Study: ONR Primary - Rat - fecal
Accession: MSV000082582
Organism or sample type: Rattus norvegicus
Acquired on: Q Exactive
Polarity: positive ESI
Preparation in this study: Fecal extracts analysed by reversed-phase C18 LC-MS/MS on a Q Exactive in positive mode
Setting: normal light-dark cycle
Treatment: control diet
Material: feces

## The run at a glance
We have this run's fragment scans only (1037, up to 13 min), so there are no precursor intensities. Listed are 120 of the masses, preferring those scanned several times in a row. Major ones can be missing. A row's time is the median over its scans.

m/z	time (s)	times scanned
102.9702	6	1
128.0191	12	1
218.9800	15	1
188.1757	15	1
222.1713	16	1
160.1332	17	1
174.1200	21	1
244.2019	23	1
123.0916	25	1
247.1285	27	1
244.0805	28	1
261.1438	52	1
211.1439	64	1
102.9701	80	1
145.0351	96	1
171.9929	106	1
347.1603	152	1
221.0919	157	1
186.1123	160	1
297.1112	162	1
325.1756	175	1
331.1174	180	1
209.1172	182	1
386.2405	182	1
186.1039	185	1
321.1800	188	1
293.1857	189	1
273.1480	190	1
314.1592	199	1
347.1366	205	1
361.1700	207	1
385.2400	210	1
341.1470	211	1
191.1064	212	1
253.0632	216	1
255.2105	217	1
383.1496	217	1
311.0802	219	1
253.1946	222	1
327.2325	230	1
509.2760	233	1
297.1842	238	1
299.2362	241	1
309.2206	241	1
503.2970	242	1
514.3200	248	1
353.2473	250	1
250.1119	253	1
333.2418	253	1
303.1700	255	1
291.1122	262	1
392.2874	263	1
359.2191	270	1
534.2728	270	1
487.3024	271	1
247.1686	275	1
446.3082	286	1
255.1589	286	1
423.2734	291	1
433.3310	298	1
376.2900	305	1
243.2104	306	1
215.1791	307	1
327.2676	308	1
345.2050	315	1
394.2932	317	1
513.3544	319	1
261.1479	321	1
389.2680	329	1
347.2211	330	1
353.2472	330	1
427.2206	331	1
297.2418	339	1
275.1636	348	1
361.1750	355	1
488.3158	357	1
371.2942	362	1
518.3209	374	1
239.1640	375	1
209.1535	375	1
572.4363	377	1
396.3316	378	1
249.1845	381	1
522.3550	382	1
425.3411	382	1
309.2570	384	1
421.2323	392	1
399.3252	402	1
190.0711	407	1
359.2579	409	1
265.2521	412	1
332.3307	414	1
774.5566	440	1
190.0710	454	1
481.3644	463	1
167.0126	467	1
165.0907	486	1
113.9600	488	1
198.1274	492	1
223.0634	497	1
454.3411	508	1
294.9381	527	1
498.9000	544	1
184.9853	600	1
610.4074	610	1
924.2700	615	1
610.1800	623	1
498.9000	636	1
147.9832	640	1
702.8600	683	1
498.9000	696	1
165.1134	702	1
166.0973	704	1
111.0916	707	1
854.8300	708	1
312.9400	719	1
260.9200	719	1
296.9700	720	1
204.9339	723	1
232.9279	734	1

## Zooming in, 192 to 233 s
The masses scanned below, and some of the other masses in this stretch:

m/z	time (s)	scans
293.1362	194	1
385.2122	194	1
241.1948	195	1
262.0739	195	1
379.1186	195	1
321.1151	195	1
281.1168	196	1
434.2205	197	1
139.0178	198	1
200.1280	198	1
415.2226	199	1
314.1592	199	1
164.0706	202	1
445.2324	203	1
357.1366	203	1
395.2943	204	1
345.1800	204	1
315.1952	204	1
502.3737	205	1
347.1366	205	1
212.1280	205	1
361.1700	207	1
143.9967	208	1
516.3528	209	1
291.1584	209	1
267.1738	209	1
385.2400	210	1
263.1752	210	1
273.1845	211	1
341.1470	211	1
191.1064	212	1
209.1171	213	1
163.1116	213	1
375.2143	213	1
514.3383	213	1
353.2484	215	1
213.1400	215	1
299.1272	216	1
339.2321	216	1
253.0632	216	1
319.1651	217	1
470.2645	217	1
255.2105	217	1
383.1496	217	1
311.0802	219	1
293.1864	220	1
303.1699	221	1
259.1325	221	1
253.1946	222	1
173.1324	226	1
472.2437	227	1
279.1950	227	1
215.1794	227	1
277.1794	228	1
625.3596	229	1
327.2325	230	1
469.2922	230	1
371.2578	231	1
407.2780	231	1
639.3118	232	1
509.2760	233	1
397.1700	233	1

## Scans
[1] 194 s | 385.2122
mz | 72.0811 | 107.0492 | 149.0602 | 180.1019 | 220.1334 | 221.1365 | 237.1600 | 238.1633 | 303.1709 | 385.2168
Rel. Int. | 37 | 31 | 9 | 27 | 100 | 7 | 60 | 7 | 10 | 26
The ion is C22H29N2O4+.

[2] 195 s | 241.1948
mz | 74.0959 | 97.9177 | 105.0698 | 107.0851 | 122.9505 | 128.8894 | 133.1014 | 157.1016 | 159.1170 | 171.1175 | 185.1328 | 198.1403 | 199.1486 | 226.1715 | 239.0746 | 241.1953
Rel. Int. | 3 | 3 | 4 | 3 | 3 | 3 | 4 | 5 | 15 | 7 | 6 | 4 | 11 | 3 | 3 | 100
The ion is C18H25+.

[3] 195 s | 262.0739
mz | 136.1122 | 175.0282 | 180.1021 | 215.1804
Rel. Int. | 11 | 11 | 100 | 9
Low-mass fragments fit 136.1122 C9H14N+. Ranked ion formulas (unconfirmed): C10H16NO5S+, score 0.31. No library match.

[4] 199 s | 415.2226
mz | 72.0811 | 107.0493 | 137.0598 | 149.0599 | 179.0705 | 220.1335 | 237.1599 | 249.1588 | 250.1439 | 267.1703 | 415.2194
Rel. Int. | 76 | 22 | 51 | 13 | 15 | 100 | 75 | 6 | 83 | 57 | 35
C23H31N2O5+; most likely C23H30N2O5 as [M+H]+. No structure assigned.
Chance of each structure for C23H30N2O5 [M+H]+: 0.20 COc1cc(CCC(=O)NCCCCNC(=O)CCc2ccc(O)cc2)ccc1O (in silico); 0.80 none of these

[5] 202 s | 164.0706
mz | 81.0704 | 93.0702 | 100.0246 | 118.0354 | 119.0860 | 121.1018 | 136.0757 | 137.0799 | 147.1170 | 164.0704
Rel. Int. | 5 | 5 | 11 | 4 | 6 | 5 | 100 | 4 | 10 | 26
The ion is C9H10NO2+.
Chance of each structure for C9H11NO3 [M+H-H2O]+: 0.15 Tyrosine, NC(Cc1ccc(O)cc1)C(=O)O; 0.05 2-(2-imino-6-oxocyclohexylidene)propanoic acid, CC(C(=O)O)=C1C(=N)CCCC1=O; 0.04 CC(=O)c1c(CO)cnc(C)c1O; 0.03 3-Hydroxyphenylalanine, NC(Cc1cccc(O)c1)C(=O)O; 0.73 none of these

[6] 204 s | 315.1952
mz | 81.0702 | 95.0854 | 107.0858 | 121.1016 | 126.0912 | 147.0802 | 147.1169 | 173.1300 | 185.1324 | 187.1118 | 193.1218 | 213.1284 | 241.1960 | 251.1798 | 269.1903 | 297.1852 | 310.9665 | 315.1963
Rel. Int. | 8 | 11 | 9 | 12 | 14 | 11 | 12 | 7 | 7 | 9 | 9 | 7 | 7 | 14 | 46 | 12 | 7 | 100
Losses from the precursor: H2O to 297.1852, CH2O2 to 269.1903, CH2O2 + H2O to 251.1798, C2H2O3 to 241.1960. C20H27O3+; most likely C20H26O3 as [M+H]+. No structure assigned.
Chance of each structure for C20H26O3 [M+H]+: 0.13 12-Oxograndiflorenic acid, C=C1CC23CCC4C(C)(C(=O)O)CCCC4(C)C2=CC(=O)C1C3; 0.06 C=C1C(=O)C23C=C1CCC2C1(C)CCCC(C)(C(=O)O)C1CC3; 0.81 none of these

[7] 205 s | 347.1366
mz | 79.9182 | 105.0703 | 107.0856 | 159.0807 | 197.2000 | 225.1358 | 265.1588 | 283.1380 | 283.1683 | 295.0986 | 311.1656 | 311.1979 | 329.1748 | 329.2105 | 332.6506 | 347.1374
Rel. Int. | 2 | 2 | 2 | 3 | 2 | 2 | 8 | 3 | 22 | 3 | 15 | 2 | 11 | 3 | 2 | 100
Best ion formula, uncertain: C19H20N2NaO3+. This ion alone may not settle the call.

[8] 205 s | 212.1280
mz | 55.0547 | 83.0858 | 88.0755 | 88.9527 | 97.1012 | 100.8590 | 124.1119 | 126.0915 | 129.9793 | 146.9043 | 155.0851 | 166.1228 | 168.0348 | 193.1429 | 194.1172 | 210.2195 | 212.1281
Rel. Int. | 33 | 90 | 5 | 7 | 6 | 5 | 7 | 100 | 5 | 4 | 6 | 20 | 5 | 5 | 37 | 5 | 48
C11H18NO3+; most likely C11H17NO3 as [M+H]+. No structure assigned.

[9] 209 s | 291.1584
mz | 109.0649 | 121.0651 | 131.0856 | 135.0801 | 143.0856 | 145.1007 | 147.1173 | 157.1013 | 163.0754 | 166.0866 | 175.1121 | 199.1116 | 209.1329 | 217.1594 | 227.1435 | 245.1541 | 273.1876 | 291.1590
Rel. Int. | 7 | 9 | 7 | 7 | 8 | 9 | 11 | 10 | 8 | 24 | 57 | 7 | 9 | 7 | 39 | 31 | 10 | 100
Best ion formula, uncertain: C17H23O4+.

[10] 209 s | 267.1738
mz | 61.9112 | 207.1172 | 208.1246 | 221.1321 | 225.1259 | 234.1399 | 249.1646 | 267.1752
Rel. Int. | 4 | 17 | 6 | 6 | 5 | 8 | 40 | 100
The ion is C19H23O+.

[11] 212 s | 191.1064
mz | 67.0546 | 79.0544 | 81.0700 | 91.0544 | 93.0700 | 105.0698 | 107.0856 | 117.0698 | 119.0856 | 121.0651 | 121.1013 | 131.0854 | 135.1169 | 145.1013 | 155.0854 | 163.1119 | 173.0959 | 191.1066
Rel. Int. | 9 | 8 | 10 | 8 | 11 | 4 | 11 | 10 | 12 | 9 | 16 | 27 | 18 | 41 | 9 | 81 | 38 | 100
The ion is C12H15O2+.

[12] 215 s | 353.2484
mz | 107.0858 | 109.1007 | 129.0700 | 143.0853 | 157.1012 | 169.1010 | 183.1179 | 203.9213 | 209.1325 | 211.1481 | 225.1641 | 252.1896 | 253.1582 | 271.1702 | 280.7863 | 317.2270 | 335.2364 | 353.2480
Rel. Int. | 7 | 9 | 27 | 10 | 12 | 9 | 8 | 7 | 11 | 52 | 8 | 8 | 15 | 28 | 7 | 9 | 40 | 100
The ion is C24H33O2+. Likely class: Steroids and steroid derivatives.
Chance of each structure for C24H36O4 [M+H-2H2O]+: 0.06 CC(CCC(=O)O)C1CCC2=C3CCC4CC(O)CCC4(C)C3=CC(O)C21C (in silico); 0.04 CC(C=CC(=O)O)C1CCC2C3C(=O)CC4CC(O)CCC4(C)C3CCC12C; 0.90 none of these

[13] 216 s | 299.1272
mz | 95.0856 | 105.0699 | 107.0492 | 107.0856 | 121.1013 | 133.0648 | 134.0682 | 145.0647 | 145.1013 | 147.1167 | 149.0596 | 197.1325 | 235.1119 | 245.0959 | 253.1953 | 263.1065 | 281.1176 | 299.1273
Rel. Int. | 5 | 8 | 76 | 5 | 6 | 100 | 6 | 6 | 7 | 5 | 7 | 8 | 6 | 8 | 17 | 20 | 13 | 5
[M+H]+ of C18H18O4. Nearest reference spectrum Enterolactone, O=C1OCC(Cc2cccc(O)c2)C1Cc1cccc(O)c1; the fit is partial, so an isomer is as likely. Class: Lignans, neolignans and related compounds / Furanoid lignans.

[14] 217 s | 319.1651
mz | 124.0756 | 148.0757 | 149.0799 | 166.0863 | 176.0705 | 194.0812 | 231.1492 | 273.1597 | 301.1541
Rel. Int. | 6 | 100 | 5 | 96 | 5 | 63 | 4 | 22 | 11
C17H23N2O4+; most likely C17H22N2O4 as [M+H]+. No structure assigned.

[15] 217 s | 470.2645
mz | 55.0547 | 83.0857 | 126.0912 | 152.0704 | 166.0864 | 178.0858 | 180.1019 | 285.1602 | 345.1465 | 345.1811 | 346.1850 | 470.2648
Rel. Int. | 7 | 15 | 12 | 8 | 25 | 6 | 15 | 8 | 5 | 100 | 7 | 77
The ion is C26H36N3O5+. May be an in-source fragment.

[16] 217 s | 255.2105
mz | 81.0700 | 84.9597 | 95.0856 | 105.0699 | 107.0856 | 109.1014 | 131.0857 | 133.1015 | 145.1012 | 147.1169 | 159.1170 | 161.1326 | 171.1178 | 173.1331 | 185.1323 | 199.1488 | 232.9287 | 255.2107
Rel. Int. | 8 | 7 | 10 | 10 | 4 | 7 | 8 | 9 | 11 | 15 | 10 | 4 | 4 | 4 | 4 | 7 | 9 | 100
The ion is C19H27+.

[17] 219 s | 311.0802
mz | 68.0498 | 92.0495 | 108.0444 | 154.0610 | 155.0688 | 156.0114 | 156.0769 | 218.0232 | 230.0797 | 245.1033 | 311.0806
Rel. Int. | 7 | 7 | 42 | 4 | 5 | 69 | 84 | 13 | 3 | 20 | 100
Neutral formula C12H14N4O4S ([M+H]+); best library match Sulfadimethoxine, SMILES COc1cc(NS(=O)(=O)c2ccc(N)cc2)nc(OC)n1. Alternative with the same formula: Sulfadoxine (COc1ncnc(NS(=O)(=O)c2ccc(N)cc2)c1OC). (Benzene and substituted derivatives)

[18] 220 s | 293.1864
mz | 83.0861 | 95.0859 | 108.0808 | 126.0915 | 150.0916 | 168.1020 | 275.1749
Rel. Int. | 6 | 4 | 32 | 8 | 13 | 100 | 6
The ion is C16H25N2O3+.

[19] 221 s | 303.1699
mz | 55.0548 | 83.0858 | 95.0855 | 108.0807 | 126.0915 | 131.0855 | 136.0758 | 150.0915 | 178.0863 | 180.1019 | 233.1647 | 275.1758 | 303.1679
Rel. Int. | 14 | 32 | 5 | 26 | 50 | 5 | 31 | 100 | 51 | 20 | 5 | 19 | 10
The ion is C17H23N2O3+.

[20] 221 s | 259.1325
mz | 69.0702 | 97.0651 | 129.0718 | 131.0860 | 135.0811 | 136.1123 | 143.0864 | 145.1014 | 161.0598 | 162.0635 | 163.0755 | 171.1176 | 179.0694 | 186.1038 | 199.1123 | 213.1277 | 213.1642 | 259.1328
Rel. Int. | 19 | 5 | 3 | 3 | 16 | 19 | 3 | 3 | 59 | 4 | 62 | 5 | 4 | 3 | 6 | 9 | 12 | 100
The ion is C16H19O3+.

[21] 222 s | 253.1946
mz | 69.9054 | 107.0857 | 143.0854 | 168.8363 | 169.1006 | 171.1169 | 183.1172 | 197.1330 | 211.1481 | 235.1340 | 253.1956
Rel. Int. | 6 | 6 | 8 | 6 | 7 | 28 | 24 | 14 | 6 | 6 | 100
The ion is C19H25+.

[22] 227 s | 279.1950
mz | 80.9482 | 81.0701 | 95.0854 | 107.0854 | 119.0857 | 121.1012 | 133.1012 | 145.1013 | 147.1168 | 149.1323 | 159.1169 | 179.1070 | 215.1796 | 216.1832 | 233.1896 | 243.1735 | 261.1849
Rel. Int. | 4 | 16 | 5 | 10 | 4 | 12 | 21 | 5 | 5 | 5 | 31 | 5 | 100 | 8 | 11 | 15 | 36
C17H27O3+; most likely C17H26O3 as [M+H]+. No structure assigned.

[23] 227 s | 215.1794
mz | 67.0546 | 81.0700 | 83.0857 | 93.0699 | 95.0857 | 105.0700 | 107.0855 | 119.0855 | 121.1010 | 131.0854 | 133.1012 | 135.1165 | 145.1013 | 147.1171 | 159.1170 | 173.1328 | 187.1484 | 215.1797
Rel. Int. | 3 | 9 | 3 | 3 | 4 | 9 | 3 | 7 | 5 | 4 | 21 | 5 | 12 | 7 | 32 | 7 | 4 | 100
The ion is C16H23+.

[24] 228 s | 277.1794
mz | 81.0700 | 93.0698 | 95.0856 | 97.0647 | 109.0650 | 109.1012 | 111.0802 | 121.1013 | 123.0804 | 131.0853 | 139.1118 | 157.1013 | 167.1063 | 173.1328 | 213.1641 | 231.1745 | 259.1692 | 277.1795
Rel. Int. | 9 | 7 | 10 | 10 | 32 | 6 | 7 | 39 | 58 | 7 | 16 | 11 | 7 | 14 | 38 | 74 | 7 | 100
C17H25O3+; most likely C17H24O3 as [M+H]+. No structure assigned.
Chance of each structure for C17H24O3 [M+H]+: 0.36 13-Keto-8(14)-Podocarpen-18-oic acid, CC1(C(=O)O)CCCC2(C)C3CCC(=O)C=C3CCC12; 0.04 CC1(C(=O)O)CCC2C(CCC3=CC(=O)CCC32C)C1; 0.03 CC(C)=C1CC(C)(C(=O)O)C23CCCC12CC(=O)CC3; 0.57 none of these

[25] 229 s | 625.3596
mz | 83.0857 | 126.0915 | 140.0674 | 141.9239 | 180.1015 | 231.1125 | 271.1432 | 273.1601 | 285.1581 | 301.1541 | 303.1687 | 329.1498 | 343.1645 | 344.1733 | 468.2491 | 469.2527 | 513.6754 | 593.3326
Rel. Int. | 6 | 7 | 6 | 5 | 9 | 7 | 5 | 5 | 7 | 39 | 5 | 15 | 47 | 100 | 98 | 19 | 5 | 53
C34H49N4O7+; most likely C34H48N4O7 as [M+H]+. No structure assigned. Likely class: Tetrapyrroles and derivatives.

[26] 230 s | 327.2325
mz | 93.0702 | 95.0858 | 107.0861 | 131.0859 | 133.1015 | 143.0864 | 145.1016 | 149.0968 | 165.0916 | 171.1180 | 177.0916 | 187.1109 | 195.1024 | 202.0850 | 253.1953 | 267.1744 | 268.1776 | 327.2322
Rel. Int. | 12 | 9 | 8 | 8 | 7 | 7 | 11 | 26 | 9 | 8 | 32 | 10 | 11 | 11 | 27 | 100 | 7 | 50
Best ion formula, uncertain: C22H31O2+.

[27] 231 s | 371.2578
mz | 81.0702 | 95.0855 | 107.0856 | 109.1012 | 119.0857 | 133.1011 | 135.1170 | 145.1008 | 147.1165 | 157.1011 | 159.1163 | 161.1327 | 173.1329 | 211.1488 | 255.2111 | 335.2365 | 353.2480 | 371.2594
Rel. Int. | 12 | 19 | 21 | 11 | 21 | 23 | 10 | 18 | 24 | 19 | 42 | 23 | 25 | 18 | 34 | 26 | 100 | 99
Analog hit: 3a,4b,7a-trihydroxy-5b-cholanoic acid | CC(CCC(=O)O)C1CCC2C3C(O)CC4C(O)C(O)CCC4(C)C3CCC12C | [M+H-2H2O]+ | delta -2.0157 | -H2. (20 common, 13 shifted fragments) That gives C24H35O3+. The link is tentative.

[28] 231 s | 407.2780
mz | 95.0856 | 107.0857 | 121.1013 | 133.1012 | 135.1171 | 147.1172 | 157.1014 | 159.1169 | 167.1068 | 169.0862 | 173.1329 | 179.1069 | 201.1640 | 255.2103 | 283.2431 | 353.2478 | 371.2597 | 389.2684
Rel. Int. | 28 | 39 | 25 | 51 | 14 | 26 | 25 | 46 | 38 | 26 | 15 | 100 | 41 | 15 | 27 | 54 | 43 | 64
C24H39O5+; most likely C24H38O5 as [M+H]+. No structure assigned. Likely class: Steroids and steroid derivatives.

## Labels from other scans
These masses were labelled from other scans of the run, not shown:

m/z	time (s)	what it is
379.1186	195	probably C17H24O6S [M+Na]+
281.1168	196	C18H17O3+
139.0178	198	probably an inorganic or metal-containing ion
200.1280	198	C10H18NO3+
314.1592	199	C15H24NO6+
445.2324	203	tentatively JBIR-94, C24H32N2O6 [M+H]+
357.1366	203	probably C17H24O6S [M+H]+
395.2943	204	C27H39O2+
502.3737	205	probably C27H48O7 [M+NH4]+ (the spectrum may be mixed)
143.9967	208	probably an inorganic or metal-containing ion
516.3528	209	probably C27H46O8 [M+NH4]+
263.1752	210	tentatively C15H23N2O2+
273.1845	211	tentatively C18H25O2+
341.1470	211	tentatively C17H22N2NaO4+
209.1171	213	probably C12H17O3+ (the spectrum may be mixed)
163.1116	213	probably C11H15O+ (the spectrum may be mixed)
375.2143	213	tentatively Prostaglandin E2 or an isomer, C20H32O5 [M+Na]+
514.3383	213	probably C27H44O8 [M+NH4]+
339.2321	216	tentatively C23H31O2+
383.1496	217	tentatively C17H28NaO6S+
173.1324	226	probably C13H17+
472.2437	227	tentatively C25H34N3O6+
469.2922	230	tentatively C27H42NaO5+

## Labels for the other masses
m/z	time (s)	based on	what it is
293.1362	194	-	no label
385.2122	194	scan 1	C22H29N2O4+
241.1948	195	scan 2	C18H25+
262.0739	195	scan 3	no label
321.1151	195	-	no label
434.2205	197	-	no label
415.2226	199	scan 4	probably C23H30N2O5 [M+H]+
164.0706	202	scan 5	C9H10NO2+
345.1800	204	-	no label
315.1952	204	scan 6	probably C20H26O3 [M+H]+
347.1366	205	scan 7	tentatively C19H20N2NaO3+
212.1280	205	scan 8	probably C11H17NO3 [M+H]+
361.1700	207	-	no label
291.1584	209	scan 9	tentatively C17H23O4+
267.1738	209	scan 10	C19H23O+
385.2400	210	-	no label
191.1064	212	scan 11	C12H15O2+
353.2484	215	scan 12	C24H33O2+
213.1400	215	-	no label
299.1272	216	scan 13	tentatively Enterolactone or an isomer, C18H18O4 [M+H]+
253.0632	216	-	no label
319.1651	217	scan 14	probably C17H22N2O4 [M+H]+
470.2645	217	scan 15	probably C26H36N3O5+
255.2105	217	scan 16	C19H27+
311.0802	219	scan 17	putatively Sulfadimethoxine or an isomer, C12H14N4O4S [M+H]+, often an added standard
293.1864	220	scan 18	C16H25N2O3+
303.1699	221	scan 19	C17H23N2O3+
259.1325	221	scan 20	C16H19O3+
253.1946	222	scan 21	C19H25+
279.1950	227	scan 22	probably C17H26O3 [M+H]+
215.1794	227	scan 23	C16H23+
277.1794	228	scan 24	probably C17H24O3 [M+H]+
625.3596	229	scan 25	probably C34H48N4O7 [M+H]+
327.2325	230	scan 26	tentatively C22H31O2+
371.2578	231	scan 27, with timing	probably [M+H-2H2O]+ of the molecule that gives 407.2780 (C24H38O5)
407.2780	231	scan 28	probably C24H38O5 [M+H]+
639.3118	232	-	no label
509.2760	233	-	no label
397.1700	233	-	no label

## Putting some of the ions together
- At 231 s, 2 masses probably come from one molecule, C24H38O5: 407.2780 [M+H]+ and 371.2578 [M+H-2H2O]+.